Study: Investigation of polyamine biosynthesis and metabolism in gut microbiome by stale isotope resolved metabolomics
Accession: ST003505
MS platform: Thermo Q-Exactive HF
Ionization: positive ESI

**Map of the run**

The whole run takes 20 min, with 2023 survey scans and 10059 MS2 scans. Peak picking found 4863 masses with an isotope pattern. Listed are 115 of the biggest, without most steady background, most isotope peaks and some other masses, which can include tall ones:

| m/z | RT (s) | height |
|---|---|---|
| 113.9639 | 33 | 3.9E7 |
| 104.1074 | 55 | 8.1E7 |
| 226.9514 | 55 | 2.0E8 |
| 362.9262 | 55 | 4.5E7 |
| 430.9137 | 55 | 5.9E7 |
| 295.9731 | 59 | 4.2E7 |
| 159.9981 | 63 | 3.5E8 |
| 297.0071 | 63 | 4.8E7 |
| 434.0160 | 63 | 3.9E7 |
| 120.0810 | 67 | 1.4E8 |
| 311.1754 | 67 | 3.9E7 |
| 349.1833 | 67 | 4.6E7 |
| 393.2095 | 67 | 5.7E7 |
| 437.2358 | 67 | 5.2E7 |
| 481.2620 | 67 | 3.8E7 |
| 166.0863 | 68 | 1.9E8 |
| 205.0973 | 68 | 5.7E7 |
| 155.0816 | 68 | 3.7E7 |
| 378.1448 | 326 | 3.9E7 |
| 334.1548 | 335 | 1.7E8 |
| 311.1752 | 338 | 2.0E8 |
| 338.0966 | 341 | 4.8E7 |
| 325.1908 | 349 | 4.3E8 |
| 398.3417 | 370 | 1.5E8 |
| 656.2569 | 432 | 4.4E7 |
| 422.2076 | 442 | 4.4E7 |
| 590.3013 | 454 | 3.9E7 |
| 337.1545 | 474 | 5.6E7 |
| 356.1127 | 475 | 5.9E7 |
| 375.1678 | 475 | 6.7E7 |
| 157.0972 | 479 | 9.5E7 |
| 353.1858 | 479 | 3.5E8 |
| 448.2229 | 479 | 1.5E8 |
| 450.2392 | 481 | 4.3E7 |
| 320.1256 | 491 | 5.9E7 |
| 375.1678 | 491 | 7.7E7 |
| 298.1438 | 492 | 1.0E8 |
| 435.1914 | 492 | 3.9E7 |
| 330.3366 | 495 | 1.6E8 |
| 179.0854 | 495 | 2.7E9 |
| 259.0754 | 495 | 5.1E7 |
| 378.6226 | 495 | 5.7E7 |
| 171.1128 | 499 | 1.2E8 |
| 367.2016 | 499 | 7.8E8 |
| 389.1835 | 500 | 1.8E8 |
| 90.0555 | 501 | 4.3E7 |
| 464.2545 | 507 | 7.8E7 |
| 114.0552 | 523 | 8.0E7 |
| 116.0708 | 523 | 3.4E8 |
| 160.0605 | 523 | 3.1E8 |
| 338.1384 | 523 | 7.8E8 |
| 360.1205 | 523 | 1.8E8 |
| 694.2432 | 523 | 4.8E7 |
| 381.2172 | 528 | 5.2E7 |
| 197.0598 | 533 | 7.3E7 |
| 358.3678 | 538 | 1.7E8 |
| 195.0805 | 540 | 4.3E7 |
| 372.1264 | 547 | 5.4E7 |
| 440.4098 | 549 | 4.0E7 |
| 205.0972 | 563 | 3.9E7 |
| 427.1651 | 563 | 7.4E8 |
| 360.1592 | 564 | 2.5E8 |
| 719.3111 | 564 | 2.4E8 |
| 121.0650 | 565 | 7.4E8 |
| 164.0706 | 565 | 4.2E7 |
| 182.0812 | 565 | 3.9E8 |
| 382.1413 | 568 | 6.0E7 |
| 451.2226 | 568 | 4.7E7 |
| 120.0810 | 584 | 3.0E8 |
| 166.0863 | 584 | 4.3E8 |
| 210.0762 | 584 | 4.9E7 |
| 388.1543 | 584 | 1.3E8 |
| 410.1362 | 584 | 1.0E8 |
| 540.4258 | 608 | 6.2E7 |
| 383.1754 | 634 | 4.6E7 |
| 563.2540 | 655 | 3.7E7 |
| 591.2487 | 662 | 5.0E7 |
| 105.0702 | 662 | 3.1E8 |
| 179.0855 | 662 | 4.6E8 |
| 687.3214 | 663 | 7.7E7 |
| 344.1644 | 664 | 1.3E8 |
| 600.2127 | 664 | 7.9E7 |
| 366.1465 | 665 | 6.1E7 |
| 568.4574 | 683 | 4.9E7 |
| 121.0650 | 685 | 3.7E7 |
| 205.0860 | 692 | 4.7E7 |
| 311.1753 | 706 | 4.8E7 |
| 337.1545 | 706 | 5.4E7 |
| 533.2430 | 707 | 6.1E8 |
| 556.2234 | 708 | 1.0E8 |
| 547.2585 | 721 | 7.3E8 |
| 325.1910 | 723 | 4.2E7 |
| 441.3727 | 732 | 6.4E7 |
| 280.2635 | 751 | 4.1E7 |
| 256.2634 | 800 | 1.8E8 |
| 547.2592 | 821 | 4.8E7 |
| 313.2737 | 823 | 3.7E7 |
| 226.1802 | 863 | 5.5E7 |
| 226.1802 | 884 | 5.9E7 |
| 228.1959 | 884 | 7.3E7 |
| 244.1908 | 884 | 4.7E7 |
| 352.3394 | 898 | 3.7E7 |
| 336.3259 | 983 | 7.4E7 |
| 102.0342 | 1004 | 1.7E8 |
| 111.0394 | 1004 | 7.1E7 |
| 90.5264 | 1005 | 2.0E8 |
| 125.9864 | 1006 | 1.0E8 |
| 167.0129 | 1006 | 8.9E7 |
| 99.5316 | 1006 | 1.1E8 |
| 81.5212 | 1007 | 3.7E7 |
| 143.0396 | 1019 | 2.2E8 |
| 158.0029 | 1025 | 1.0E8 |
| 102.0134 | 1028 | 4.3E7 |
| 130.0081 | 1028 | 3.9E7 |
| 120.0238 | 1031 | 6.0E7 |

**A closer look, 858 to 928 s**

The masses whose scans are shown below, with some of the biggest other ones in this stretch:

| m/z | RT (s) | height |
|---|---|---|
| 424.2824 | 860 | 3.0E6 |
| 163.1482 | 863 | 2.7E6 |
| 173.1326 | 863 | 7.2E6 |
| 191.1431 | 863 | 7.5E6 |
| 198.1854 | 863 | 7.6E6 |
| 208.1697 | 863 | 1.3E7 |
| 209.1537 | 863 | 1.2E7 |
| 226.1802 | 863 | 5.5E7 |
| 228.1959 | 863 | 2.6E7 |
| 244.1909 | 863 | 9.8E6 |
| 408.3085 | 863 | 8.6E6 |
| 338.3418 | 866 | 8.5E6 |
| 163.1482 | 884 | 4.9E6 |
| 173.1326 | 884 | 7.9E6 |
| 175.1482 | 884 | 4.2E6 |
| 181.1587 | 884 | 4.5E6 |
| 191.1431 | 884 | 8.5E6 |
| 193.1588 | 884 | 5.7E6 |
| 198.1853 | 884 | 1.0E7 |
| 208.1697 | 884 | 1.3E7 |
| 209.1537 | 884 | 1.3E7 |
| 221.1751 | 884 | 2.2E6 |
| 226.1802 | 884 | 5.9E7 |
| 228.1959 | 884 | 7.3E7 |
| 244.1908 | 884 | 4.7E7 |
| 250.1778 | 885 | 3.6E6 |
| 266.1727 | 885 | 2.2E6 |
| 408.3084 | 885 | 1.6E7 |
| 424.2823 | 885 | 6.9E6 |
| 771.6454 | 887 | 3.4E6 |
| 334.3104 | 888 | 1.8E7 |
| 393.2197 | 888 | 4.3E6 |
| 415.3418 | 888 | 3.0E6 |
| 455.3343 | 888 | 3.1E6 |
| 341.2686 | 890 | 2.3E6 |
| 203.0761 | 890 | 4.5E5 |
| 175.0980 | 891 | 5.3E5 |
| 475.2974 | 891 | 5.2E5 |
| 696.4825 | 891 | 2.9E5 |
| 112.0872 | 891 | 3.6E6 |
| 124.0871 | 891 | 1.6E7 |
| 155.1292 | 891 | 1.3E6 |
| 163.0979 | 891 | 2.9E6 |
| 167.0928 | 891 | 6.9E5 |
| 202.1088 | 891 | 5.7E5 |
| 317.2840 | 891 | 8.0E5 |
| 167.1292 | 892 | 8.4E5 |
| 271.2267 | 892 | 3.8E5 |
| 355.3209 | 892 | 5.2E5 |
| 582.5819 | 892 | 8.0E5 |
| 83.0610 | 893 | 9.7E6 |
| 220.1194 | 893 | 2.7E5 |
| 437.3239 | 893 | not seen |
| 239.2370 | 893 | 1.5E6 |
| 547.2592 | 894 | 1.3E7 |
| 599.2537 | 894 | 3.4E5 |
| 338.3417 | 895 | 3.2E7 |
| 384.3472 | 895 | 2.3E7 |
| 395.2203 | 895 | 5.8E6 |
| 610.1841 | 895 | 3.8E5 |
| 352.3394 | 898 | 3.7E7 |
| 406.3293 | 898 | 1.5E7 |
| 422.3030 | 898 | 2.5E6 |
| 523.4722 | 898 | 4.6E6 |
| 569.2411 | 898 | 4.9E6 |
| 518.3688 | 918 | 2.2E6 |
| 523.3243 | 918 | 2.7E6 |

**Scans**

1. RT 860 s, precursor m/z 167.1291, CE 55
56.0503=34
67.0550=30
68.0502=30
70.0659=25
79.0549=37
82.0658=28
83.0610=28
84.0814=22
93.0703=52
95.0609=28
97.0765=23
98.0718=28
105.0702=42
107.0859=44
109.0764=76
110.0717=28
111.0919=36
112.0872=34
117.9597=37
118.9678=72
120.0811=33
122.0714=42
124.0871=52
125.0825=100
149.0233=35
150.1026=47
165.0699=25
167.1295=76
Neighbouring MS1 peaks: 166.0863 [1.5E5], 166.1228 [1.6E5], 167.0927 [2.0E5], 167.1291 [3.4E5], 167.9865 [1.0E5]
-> C8H15N4+; most likely C8H14N4 as [M+H]+. No structure assigned. (p = 0.73).
Peak assignments: m/z 167.1295 precursor; m/z 150.1026 C8H12N3+ loss of NH3; m/z 125.0825 C5H9N4+ loss of C3H6; m/z 124.0871 C6H10N3+ loss of C2H5N; m/z 122.0714 C6H8N3+ loss of C2H7N; m/z 112.0872 C5H10N3+ loss of C3H5N; m/z 111.0919 C6H11N2+ loss of C2H4N2; m/z 110.0717 C5H8N3+ loss of C3H7N; m/z 109.0764 C6H9N2+ loss of C2H6N2; m/z 98.0718 C4H8N3+ loss of C4H7N; m/z 97.0765 C5H9N2+ loss of C3H6N2; m/z 95.0609 C5H7N2+ loss of C3H8N2; m/z 84.0814 C5H10N+ loss of C3H5N3; m/z 83.0610 C4H7N2+ loss of C4H8N2; m/z 82.0658 C5H8N+ loss of C3H7N3; m/z 79.0549 C6H7+ loss of C2H8N4; m/z 70.0659 C4H8N+ loss of C4H7N3; m/z 68.0502 C4H6N+ loss of C4H9N3; m/z 67.0550 C5H7+; m/z 56.0503 C3H6N+

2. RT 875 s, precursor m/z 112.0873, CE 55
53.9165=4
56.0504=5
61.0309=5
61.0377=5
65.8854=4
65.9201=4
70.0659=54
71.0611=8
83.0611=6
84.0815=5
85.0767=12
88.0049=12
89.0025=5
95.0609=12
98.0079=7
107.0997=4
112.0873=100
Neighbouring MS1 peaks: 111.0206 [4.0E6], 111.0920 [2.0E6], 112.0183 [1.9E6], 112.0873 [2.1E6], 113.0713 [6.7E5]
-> C5H10N3+; most likely C5H9N3 as [M+H]+. No structure assigned. (p = 0.76) The spectrum may be mixed.
Peak assignments: m/z 112.0873 precursor; m/z 95.0609 C5H7N2+ loss of NH3; m/z 85.0767 C4H9N2+ loss of HCN; m/z 83.0611 C4H7N2+ loss of CH3N; m/z 71.0611 C3H7N2+ loss of C2H3N; m/z 70.0659 C4H8N+ loss of CH2N2; m/z 56.0504 C3H6N+ loss of C2H4N2
Ranked candidates for C5H9N3 [M+H]+: 0.11 2,5-dihydropyrrole-1-carboximidamide, N=C(N)N1CC=CC1; 0.05 Betazole, NCCc1ccn[nH]1; 0.84 other

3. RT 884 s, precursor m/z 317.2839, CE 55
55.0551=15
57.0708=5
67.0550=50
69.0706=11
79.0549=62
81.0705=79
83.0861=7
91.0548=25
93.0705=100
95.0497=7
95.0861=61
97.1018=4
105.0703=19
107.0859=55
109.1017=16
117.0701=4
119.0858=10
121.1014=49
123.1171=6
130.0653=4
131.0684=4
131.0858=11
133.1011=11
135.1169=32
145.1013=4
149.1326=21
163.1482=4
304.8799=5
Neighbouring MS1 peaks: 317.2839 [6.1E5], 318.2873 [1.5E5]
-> The ion is C22H37O+. (p = 1.00).
Peak assignments: m/z 163.1482 C12H19+; m/z 149.1326 C11H17+; m/z 145.1013 C11H13+; m/z 135.1169 C10H15+; m/z 133.1011 C10H13+; m/z 131.0858 C10H11+; m/z 123.1171 C9H15+; m/z 121.1014 C9H13+; m/z 119.0858 C9H11+; m/z 117.0701 C9H9+; m/z 109.1017 C8H13+; m/z 107.0859 C8H11+; m/z 105.0703 C8H9+; m/z 95.0861 C7H11+; m/z 95.0497 C6H7O+; m/z 93.0705 C7H9+; m/z 91.0548 C7H7+; m/z 83.0861 C6H11+; m/z 81.0705 C6H9+; m/z 79.0549 C6H7+; m/z 69.0706 C5H9+; m/z 67.0550 C5H7+; m/z 57.0708 C4H9+; m/z 55.0551 C4H7+

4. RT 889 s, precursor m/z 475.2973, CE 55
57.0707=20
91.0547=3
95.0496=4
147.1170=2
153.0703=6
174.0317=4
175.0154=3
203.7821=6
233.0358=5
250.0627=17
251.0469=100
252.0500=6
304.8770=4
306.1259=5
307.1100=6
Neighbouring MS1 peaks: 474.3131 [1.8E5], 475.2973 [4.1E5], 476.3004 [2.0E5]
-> C28H44O4P+; most likely C28H43O4P as [M+H]+. No structure assigned. (p = 0.92). Likely class: Organic phosphoric acids and derivatives.
Peak assignments: m/z 307.1100 C16H20O4P+; m/z 251.0469 C12H12O4P+; m/z 153.0703 C12H9+; m/z 95.0496 C6H7O+; m/z 57.0707 C4H9+
Ranked candidates for C28H43O4P [M+H]+: 0.18 bis(2,4-ditert-butylphenyl) hydrogen phosphate, CC(C)(C)c1ccc(OP(=O)(O)Oc2ccc(C(C)(C)C)cc2C(C)(C)C)c(C(C)(C)C)c1; 0.04 CC(C)(C)CC(C)(C)c1ccc(OP(=O)(O)Oc2ccc(C(C)(C)CC(C)(C)C)cc2)cc1; 0.03 bis(2,6-ditert-butylphenyl) hydrogen phosphate, CC(C)(C)c1cccc(C(C)(C)C)c1OP(=O)(O)Oc1c(C(C)(C)C)cccc1C(C)(C)C; 0.75 other

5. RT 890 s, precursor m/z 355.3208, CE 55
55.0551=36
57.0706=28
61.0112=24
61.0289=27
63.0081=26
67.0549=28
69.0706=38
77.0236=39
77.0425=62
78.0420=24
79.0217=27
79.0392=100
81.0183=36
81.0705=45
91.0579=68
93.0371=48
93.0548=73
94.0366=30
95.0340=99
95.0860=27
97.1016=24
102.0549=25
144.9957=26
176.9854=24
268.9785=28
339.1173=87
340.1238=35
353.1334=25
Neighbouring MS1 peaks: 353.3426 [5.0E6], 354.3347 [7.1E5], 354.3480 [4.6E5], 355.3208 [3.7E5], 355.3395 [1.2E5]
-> Best ion formula, uncertain: C22H43O3+. Much of the strong signal is not assigned to this ion.

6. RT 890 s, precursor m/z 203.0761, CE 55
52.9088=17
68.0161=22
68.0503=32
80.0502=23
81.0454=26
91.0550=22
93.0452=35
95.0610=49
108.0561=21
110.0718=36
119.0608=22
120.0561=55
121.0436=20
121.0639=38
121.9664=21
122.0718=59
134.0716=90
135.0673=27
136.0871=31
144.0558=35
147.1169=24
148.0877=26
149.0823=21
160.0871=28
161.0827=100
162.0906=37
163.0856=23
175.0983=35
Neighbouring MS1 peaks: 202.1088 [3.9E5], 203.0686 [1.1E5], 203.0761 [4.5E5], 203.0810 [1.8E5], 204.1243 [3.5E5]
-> Small ions: 149.0823 C7H9N4+, 136.0871 C7H10N3+. Formula: undetermined. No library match.

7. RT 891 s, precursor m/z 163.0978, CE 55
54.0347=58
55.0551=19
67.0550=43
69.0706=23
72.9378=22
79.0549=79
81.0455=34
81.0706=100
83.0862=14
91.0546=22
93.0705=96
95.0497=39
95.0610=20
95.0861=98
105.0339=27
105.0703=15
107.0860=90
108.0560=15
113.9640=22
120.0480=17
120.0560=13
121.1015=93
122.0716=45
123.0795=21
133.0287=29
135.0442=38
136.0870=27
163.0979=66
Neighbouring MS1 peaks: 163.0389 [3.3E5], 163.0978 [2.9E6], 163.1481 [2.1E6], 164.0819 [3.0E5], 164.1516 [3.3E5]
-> The ion is C8H11N4+. (p = 0.98).
Peak assignments: m/z 163.0979 precursor; m/z 136.0870 C7H10N3+ loss of HCN; m/z 123.0795 C6H9N3+•; m/z 122.0716 C6H8N3+ loss of C2H3N; m/z 120.0560 C6H6N3+ loss of C2H5N; m/z 108.0560 C5H6N3+ loss of C3H5N; m/z 95.0610 C5H7N2+ loss of C3H4N2; m/z 81.0706 C6H9+ loss of C2H2N4; m/z 81.0455 C4H5N2+ loss of C4H6N2; m/z 79.0549 C6H7+ loss of C2H4N4; m/z 69.0706 C5H9+ loss of C3H2N4; m/z 67.0550 C5H7+ loss of C3H4N4; m/z 55.0551 C4H7+; m/z 54.0347 C3H4N+

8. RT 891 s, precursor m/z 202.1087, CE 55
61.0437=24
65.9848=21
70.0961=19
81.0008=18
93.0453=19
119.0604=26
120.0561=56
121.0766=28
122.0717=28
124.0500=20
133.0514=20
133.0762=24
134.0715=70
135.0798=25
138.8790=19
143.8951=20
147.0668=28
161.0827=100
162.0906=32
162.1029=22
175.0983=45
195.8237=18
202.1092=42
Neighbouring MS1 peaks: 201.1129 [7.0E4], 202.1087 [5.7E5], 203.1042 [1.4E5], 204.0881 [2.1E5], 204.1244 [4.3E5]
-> The ion is C10H12N5+. (p = 0.96).
Peak assignments: m/z 202.1092 precursor; m/z 175.0983 C9H11N4+ loss of HCN; m/z 162.1029 C9H12N3+ loss of CN2; m/z 162.0906 C8H10N4+•; m/z 161.0827 C8H9N4+ loss of C2H3N; m/z 147.0668 C7H7N4+ loss of C3H5N; m/z 135.0798 C7H9N3+•; m/z 134.0715 C7H8N3+ loss of C3H4N2; m/z 133.0762 C8H9N2+ loss of C2H3N3; m/z 133.0514 C6H5N4+ loss of C4H7N; m/z 122.0717 C6H8N3+ loss of C4H4N2; m/z 121.0766 C7H9N2+ loss of C3H3N3; m/z 120.0561 C6H6N3+ loss of C4H6N2; m/z 119.0604 C7H7N2+ loss of C3H5N3; m/z 93.0453 C5H5N2+

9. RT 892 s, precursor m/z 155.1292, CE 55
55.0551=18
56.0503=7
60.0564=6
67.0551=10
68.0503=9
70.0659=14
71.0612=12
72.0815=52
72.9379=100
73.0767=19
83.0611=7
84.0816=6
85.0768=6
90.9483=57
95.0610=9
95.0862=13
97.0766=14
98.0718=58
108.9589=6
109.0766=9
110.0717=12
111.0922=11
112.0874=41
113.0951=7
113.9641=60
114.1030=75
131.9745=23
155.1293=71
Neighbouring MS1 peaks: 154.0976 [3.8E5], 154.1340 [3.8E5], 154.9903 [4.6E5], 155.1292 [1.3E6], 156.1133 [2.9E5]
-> The ion is C7H15N4+. (p = 0.99).
Peak assignments: m/z 155.1293 precursor; m/z 114.1030 C5H12N3+ loss of C2H3N; m/z 112.0874 C5H10N3+ loss of C2H5N; m/z 111.0922 C6H11N2+ loss of CH4N2; m/z 110.0717 C5H8N3+ loss of C2H7N; m/z 109.0766 C6H9N2+ loss of CH6N2; m/z 98.0718 C4H8N3+ loss of C3H7N; m/z 97.0766 C5H9N2+ loss of C2H6N2; m/z 95.0610 C5H7N2+ loss of C2H8N2; m/z 85.0768 C4H9N2+ loss of C3H6N2; m/z 84.0816 C5H10N+ loss of C2H5N3; m/z 83.0611 C4H7N2+ loss of C3H8N2; m/z 73.0767 C3H9N2+ loss of C4H6N2; m/z 72.0815 C4H10N+ loss of C3H5N3; m/z 71.0612 C3H7N2+ loss of C4H8N2; m/z 70.0659 C4H8N+ loss of C3H7N3; m/z 68.0503 C4H6N+ loss of C3H9N3; m/z 67.0551 C5H7+ loss of C2H8N4; m/z 56.0503 C3H6N+ loss of C4H9N3; m/z 55.0551 C4H7+

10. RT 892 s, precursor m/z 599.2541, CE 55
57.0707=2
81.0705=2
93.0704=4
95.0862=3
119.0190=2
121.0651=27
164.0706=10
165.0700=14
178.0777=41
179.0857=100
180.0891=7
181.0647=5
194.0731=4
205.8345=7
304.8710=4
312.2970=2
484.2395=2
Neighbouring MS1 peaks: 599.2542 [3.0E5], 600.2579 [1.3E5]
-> Best ion formula, uncertain: C38H35N2O5+. (p = 0.66).
Peak assignments: m/z 181.0647 C13H9O+; m/z 179.0857 C14H11+; m/z 178.0777 C14H10+•; m/z 165.0700 C13H9+; m/z 164.0706 C9H10NO2+; m/z 121.0651 C8H9O+; m/z 93.0704 C7H9+
Ranked candidates for C38H31NO5 [M+NH4]+: 0.13 O=C(NCCc1ccc(OC(=O)OCC2c3ccccc3-c3ccccc32)cc1)OCC1c2ccccc2-c2ccccc21 (in silico); 0.87 other

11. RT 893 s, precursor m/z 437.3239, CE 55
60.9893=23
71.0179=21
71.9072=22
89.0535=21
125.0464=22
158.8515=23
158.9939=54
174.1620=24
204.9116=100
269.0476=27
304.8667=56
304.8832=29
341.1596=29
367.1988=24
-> The ion is C24H46NaO5+. Another ion of the same compound would help confirm this. Much of the strong signal is not assigned to this ion.

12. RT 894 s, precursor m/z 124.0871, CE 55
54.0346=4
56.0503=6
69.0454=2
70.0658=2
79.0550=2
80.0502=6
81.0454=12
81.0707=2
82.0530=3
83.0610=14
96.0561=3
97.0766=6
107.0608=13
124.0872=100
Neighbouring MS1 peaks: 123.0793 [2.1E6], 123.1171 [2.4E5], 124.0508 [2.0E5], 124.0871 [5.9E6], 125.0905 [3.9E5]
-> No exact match. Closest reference: 5-methylcytosine, Cc1cnc(=O)[nH]c1N ([M+H]+ 126.0662), shifted by -1.9793 (+CH2 -O). (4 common, 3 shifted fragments) That gives C6H9N3 ([M+H]+). Treat the relationship as a lead only.
Peak assignments: m/z 124.0872 precursor; m/z 107.0608 C6H7N2+ loss of NH3; m/z 83.0610 C4H7N2+ loss of C2H3N; m/z 81.0454 C4H5N2+ loss of C2H5N; m/z 80.0502 C5H6N+ loss of CH4N2; m/z 69.0454 C3H5N2+ loss of C3H5N; m/z 56.0503 C3H6N+ loss of C3H4N2; m/z 54.0346 C3H4N+ loss of C3H6N2

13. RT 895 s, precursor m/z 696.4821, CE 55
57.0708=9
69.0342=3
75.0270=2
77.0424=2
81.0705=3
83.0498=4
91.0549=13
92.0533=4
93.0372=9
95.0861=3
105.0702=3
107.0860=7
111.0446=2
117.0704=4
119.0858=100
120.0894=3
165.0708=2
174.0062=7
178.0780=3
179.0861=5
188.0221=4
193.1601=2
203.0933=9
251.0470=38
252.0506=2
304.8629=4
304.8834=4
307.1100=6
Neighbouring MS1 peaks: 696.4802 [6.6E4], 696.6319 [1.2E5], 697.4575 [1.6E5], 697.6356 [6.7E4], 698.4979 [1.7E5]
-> Small ions: 119.0858 C9H11+, 107.0860 C8H11+, 91.0549 C7H7+. Formula: undetermined. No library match. The spectrum may be mixed.

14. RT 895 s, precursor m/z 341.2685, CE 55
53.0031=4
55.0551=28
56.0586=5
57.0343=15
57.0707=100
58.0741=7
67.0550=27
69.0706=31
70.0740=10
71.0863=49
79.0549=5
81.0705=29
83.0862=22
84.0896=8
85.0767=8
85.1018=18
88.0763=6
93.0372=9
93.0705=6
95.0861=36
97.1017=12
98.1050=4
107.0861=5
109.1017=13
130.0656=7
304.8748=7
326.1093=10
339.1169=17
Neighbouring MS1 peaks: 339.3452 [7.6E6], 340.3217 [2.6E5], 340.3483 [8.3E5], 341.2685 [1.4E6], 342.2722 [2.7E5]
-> The ion is C20H37O4+. (p = 0.96).
Peak assignments: m/z 109.1017 C8H13+; m/z 107.0861 C8H11+; m/z 97.1017 C7H13+; m/z 95.0861 C7H11+; m/z 93.0705 C7H9+; m/z 85.1018 C6H13+; m/z 83.0862 C6H11+; m/z 81.0705 C6H9+; m/z 79.0549 C6H7+; m/z 71.0863 C5H11+; m/z 69.0706 C5H9+; m/z 67.0550 C5H7+; m/z 57.0707 C4H9+; m/z 57.0343 C3H5O+; m/z 55.0551 C4H7+; m/z 53.0031 C3HO+

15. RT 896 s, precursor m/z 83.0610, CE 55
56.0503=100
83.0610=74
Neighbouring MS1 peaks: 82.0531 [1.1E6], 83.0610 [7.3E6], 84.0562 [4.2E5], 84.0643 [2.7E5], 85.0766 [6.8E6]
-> C4H7N2+; most likely C4H6N2 as [M+H]+. No structure assigned. (p = 0.83).
Peak assignments: m/z 83.0610 precursor; m/z 56.0503 C3H6N+ loss of HCN
Ranked candidates for C4H6N2 [M+H]+: 0.29 Fomepizole, Cc1cn[nH]c1; 0.08 4-methylimidazole, Cc1cnc[nH]1; 0.08 1-Methylimidazole, Cn1ccnc1; 0.04 2-Methylimidazole, Cc1ncc[nH]1; 0.51 other

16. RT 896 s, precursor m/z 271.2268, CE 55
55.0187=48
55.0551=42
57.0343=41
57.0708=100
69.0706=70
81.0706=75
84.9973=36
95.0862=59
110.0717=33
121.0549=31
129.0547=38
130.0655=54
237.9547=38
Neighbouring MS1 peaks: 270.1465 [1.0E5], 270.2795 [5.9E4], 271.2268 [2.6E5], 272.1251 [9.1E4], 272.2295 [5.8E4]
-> Best ion formula, uncertain: C16H31O3+. (p = 0.80).
Peak assignments: m/z 129.0547 C6H9O3+; m/z 95.0862 C7H11+; m/z 81.0706 C6H9+; m/z 69.0706 C5H9+; m/z 57.0708 C4H9+; m/z 57.0343 C3H5O+; m/z 55.0551 C4H7+; m/z 55.0187 C3H3O+
Ranked candidates for C16H30O3 [M+H]+: 0.13 methyl 5-oxopentadecanoate, CCCCCCCCCCC(=O)CCCC(=O)OC; 0.05 methyl 4-oxopentadecanoate, CCCCCCCCCCCC(=O)CCC(=O)OC; 0.03 oxiran-2-ylmethyl tridecanoate, CCCCCCCCCCCCC(=O)OCC1CO1; 0.79 other

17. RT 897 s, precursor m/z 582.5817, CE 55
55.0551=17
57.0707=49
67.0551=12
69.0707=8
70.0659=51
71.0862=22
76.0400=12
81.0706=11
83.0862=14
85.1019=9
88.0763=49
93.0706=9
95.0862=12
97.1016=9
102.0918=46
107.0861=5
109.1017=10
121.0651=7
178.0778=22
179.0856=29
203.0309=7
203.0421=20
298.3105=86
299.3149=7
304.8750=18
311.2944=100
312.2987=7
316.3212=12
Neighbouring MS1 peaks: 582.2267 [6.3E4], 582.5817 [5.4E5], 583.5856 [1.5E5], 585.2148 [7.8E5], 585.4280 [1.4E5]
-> The ion is C37H76NO3+. (p = 0.98).
Peak assignments: m/z 316.3212 C19H42NO2+; m/z 121.0651 C8H9O+; m/z 109.1017 C8H13+; m/z 107.0861 C8H11+; m/z 97.1016 C7H13+; m/z 95.0862 C7H11+; m/z 93.0706 C7H9+; m/z 85.1019 C6H13+; m/z 83.0862 C6H11+; m/z 81.0706 C6H9+; m/z 71.0862 C5H11+; m/z 69.0707 C5H9+; m/z 67.0551 C5H7+; m/z 57.0707 C4H9+; m/z 55.0551 C4H7+

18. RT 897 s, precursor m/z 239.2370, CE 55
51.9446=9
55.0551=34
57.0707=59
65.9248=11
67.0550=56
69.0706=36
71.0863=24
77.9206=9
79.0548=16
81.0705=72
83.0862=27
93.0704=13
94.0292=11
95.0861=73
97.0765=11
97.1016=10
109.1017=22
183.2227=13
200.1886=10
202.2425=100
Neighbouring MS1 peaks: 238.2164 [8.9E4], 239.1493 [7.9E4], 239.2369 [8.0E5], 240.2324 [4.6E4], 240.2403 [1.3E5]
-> The ion is C16H31O+. (p = 1.00). Likely class: Fatty Acyls.
Peak assignments: m/z 109.1017 C8H13+; m/z 97.1016 C7H13+; m/z 95.0861 C7H11+; m/z 93.0704 C7H9+; m/z 83.0862 C6H11+; m/z 81.0705 C6H9+; m/z 79.0548 C6H7+; m/z 71.0863 C5H11+; m/z 69.0706 C5H9+; m/z 67.0550 C5H7+; m/z 57.0707 C4H9+; m/z 55.0551 C4H7+

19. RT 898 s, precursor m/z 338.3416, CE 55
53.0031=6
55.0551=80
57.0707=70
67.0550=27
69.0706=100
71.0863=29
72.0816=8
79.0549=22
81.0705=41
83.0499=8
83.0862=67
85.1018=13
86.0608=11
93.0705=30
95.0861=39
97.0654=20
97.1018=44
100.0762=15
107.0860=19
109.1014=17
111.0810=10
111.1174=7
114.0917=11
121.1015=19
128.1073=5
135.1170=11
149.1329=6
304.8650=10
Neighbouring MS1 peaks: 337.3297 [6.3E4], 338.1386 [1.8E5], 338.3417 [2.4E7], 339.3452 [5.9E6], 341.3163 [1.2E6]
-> C22H44NO+; most likely C22H43NO as [M+H]+. No structure assigned. (p = 0.97). Likely class: Fatty Acyls.
Peak assignments: m/z 149.1329 C11H17+; m/z 135.1170 C10H15+; m/z 128.1073 C7H14NO+; m/z 121.1015 C9H13+; m/z 114.0917 C6H12NO+; m/z 111.1174 C8H15+; m/z 111.0810 C7H11O+; m/z 109.1014 C8H13+; m/z 107.0860 C8H11+; m/z 100.0762 C5H10NO+; m/z 97.1018 C7H13+; m/z 97.0654 C6H9O+; m/z 95.0861 C7H11+; m/z 93.0705 C7H9+; m/z 86.0608 C4H8NO+; m/z 85.1018 C6H13+; m/z 83.0862 C6H11+; m/z 83.0499 C5H7O+; m/z 81.0705 C6H9+; m/z 79.0549 C6H7+; m/z 72.0816 C4H10N+; m/z 71.0863 C5H11+; m/z 69.0706 C5H9+; m/z 67.0550 C5H7+; m/z 57.0707 C4H9+; m/z 55.0551 C4H7+; m/z 53.0031 C3HO+

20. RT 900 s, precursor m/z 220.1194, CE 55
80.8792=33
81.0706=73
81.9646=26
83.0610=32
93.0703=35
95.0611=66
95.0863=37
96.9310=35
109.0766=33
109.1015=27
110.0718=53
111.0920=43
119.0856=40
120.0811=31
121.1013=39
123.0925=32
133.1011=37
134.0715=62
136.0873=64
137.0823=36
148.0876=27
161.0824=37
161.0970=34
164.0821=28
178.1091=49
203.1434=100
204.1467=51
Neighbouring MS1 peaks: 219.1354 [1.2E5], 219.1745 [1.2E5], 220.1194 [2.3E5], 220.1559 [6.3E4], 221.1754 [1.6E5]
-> The ion is C10H14N5O+. Another ion of the same compound would help confirm this. (p = 0.93).
Peak assignments: m/z 178.1091 C8H12N5+ loss of C2H2O; m/z 164.0821 C8H10N3O+ loss of C2H4N2; m/z 161.0824 C8H9N4+ loss of C2H5NO; m/z 148.0876 C8H10N3+ loss of C2H4N2O; m/z 137.0823 C6H9N4+ loss of C4H5NO; m/z 136.0873 C7H10N3+ loss of C3H4N2O; m/z 134.0715 C7H8N3+ loss of C3H6N2O; m/z 123.0925 C7H11N2+ loss of C3H3N3O; m/z 120.0811 C8H10N+; m/z 111.0920 C6H11N2+; m/z 110.0718 C5H8N3+; m/z 109.0766 C6H9N2+; m/z 95.0863 C7H11+; m/z 95.0611 C5H7N2+; m/z 93.0703 C7H9+; m/z 83.0610 C4H7N2+; m/z 81.0706 C6H9+

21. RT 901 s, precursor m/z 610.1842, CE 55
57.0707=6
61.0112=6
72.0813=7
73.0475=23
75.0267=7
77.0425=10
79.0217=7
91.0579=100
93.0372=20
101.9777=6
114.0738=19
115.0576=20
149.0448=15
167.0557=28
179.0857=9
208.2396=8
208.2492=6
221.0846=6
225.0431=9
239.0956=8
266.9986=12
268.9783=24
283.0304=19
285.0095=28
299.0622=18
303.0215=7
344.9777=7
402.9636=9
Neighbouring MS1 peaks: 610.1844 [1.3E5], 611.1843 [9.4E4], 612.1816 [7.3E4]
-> Small ions: 149.0448 C5H9O5+, 72.0813 C4H10N+. Formula: undetermined. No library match.

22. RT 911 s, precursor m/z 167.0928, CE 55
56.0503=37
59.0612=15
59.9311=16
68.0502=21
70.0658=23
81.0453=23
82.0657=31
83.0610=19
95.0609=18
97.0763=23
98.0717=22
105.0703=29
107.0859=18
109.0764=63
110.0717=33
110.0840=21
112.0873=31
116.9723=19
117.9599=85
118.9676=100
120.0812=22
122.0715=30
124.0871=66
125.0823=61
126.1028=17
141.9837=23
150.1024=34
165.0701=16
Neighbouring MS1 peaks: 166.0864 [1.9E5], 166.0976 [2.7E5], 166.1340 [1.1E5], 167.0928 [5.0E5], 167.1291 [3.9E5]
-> Best ion formula, uncertain: C7H11N4O+. The call may need more than this one scan. (p = 0.79) The spectrum may be mixed.
Peak assignments: m/z 125.0823 C5H9N4+ loss of C2H2O; m/z 124.0871 C6H10N3+ loss of HNCO; m/z 122.0715 C6H8N3+ loss of CH3NO; m/z 112.0873 C5H10N3+ loss of C2HNO; m/z 110.0717 C5H8N3+ loss of C2H3NO; m/z 109.0764 C6H9N2+ loss of CH2N2O; m/z 98.0717 C4H8N3+ loss of C3H3NO; m/z 97.0763 C5H9N2+ loss of C2H2N2O; m/z 95.0609 C5H7N2+ loss of C2H4N2O; m/z 83.0610 C4H7N2+ loss of C3H4N2O; m/z 82.0657 C5H8N+ loss of C2H3N3O; m/z 81.0453 C4H5N2+ loss of C3H6N2O; m/z 70.0658 C4H8N+ loss of C3H3N3O; m/z 68.0502 C4H6N+ loss of C3H5N3O; m/z 59.0612 C2H7N2+; m/z 56.0503 C3H6N+

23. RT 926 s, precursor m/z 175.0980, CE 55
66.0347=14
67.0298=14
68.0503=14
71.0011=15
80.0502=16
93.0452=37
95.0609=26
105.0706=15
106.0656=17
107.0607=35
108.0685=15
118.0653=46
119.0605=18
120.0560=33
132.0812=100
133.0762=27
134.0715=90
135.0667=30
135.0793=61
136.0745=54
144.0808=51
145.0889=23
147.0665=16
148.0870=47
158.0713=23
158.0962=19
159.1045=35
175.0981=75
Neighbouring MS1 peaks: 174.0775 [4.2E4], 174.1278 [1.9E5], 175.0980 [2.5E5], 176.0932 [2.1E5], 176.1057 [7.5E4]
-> This mass peaks at the same time as that of scan 8, whose fragments include this mass, so it may be a piece broken off in the ion source. From this scan alone: The ion is C9H11N4+. (p = 0.97).
Peak assignments: m/z 175.0981 precursor; m/z 158.0713 C9H8N3+ loss of NH3; m/z 148.0870 C8H10N3+ loss of HCN; m/z 147.0665 C7H7N4+ loss of C2H4; m/z 136.0745 C6H8N4+•; m/z 135.0793 C7H9N3+•; m/z 135.0667 C6H7N4+ loss of C3H4; m/z 134.0715 C7H8N3+ loss of C2H3N; m/z 133.0762 C8H9N2+ loss of CH2N2; m/z 120.0560 C6H6N3+ loss of C3H5N; m/z 119.0605 C7H7N2+ loss of C2H4N2; m/z 118.0653 C8H8N+ loss of CH3N3; m/z 108.0685 C6H8N2+•; m/z 107.0607 C6H7N2+ loss of C3H4N2; m/z 106.0656 C7H8N+ loss of C2H3N3; m/z 95.0609 C5H7N2+ loss of C4H4N2; m/z 93.0452 C5H5N2+ loss of C4H6N2; m/z 80.0502 C5H6N+ loss of C4H5N3; m/z 68.0503 C4H6N+; m/z 67.0298 C3H3N2+; m/z 66.0347 C4H4N+

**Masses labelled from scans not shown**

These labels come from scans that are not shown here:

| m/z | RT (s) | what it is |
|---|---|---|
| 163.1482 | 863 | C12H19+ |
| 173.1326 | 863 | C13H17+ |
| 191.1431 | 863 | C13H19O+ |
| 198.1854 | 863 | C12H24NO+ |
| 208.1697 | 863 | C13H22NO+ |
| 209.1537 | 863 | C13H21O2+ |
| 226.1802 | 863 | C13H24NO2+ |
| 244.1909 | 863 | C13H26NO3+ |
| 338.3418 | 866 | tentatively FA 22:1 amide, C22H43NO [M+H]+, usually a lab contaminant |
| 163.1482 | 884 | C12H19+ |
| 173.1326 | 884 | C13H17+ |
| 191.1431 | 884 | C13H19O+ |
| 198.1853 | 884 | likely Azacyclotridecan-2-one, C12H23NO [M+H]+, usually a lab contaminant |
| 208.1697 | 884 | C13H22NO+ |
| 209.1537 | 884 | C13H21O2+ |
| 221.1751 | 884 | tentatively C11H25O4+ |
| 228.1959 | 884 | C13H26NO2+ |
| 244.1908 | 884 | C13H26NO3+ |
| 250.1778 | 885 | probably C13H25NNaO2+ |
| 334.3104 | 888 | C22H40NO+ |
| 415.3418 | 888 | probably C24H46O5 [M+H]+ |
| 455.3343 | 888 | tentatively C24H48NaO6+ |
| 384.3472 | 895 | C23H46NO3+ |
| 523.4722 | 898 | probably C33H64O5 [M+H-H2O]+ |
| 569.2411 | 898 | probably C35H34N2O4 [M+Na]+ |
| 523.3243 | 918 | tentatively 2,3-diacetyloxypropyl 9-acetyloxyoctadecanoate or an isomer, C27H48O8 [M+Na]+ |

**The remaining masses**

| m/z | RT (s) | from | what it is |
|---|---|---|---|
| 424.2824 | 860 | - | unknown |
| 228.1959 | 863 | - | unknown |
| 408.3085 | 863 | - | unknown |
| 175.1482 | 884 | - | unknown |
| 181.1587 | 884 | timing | probably [M+H-NH3]+ of the molecule that gives 198.1853 (likely Azacyclotridecan-2-one), usually a lab contaminant |
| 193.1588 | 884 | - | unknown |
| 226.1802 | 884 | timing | probably [M+H-H2O]+ of the molecule that gives 244.1908 (C13H25NO3) |
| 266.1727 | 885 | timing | probably [M+Na]+ of the molecule that gives 244.1908 (C13H25NO3) |
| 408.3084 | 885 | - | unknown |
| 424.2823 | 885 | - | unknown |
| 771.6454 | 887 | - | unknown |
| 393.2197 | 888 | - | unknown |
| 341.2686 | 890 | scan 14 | C20H37O4+ |
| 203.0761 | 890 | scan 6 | unknown |
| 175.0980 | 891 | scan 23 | C9H11N4+ |
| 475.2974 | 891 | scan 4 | probably C28H43O4P [M+H]+ |
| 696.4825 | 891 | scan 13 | unknown |
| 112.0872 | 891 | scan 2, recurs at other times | probably C5H9N3 [M+H]+ (the spectrum may be mixed) (perhaps background, or a peak's tail) |
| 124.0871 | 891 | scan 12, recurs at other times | probably C6H9N3 [M+H]+ (perhaps background, or a peak's tail) |
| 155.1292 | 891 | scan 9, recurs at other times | C7H15N4+ (perhaps background, or a peak's tail) |
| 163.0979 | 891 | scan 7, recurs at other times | C8H11N4+ (perhaps background, or a peak's tail) |
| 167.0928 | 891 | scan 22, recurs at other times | tentatively C7H11N4O+ (the spectrum may be mixed) (perhaps background, or a peak's tail) |
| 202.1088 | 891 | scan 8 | C10H12N5+ |
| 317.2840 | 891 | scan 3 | C22H37O+ |
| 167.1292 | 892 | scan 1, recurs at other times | probably C8H14N4 [M+H]+ (perhaps background, or a peak's tail) |
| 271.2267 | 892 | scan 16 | tentatively C16H31O3+ |
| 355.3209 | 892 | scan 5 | tentatively C22H43O3+ (the spectrum may be mixed) |
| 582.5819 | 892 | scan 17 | C37H76NO3+ |
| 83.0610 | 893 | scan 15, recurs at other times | probably C4H6N2 [M+H]+ (perhaps background, or a peak's tail) |
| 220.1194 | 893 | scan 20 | probably C10H14N5O+ |
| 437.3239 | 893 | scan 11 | probably C24H46NaO5+ (the spectrum may be mixed) (not in the survey scan, so doubtful) |
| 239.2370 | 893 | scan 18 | C16H31O+ |
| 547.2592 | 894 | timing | probably [M+H]+ of the molecule that gives 569.2411 (C35H34N2O4) |
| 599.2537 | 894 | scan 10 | tentatively C38H35N2O5+ |
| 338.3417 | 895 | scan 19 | probably C22H43NO [M+H]+ |
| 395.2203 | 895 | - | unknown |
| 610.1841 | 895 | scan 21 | unknown |
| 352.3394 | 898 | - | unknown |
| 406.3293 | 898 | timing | probably [M+Na]+ of the molecule that gives 384.3472 (C23H45NO3) |
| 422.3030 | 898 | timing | probably [M+K]+ of the molecule that gives 384.3472 (C23H45NO3) |
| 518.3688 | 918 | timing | probably [M+NH4]+ of the molecule that gives 523.3243 (C27H48O8) |

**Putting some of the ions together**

- At 884 s, 2 masses probably come from one molecule, likely Azacyclotridecan-2-one (C12H23NO), usually a lab contaminant: 198.1853 [M+H]+ and 181.1587 [M+H-NH3]+.
- At 884 s, 3 masses probably come from one molecule, C13H25NO3: 244.1908 [M+H]+, 266.1727 [M+Na]+ and 226.1802 [M+H-H2O]+.
- At 895 s, 3 masses probably come from one molecule, C23H45NO3: 384.3472 [M+H]+, 406.3293 [M+Na]+ and 422.3030 [M+K]+.
- At 898 s, 2 masses probably come from one molecule, C35H34N2O4: 569.2411 [M+Na]+ and 547.2592 [M+H]+.
- At 918 s, 2 masses probably come from one molecule, tentatively 2,3-diacetyloxypropyl 9-acetyloxyoctadecanoate or an isomer (C27H48O8): 523.3243 [M+Na]+ and 518.3688 [M+NH4]+.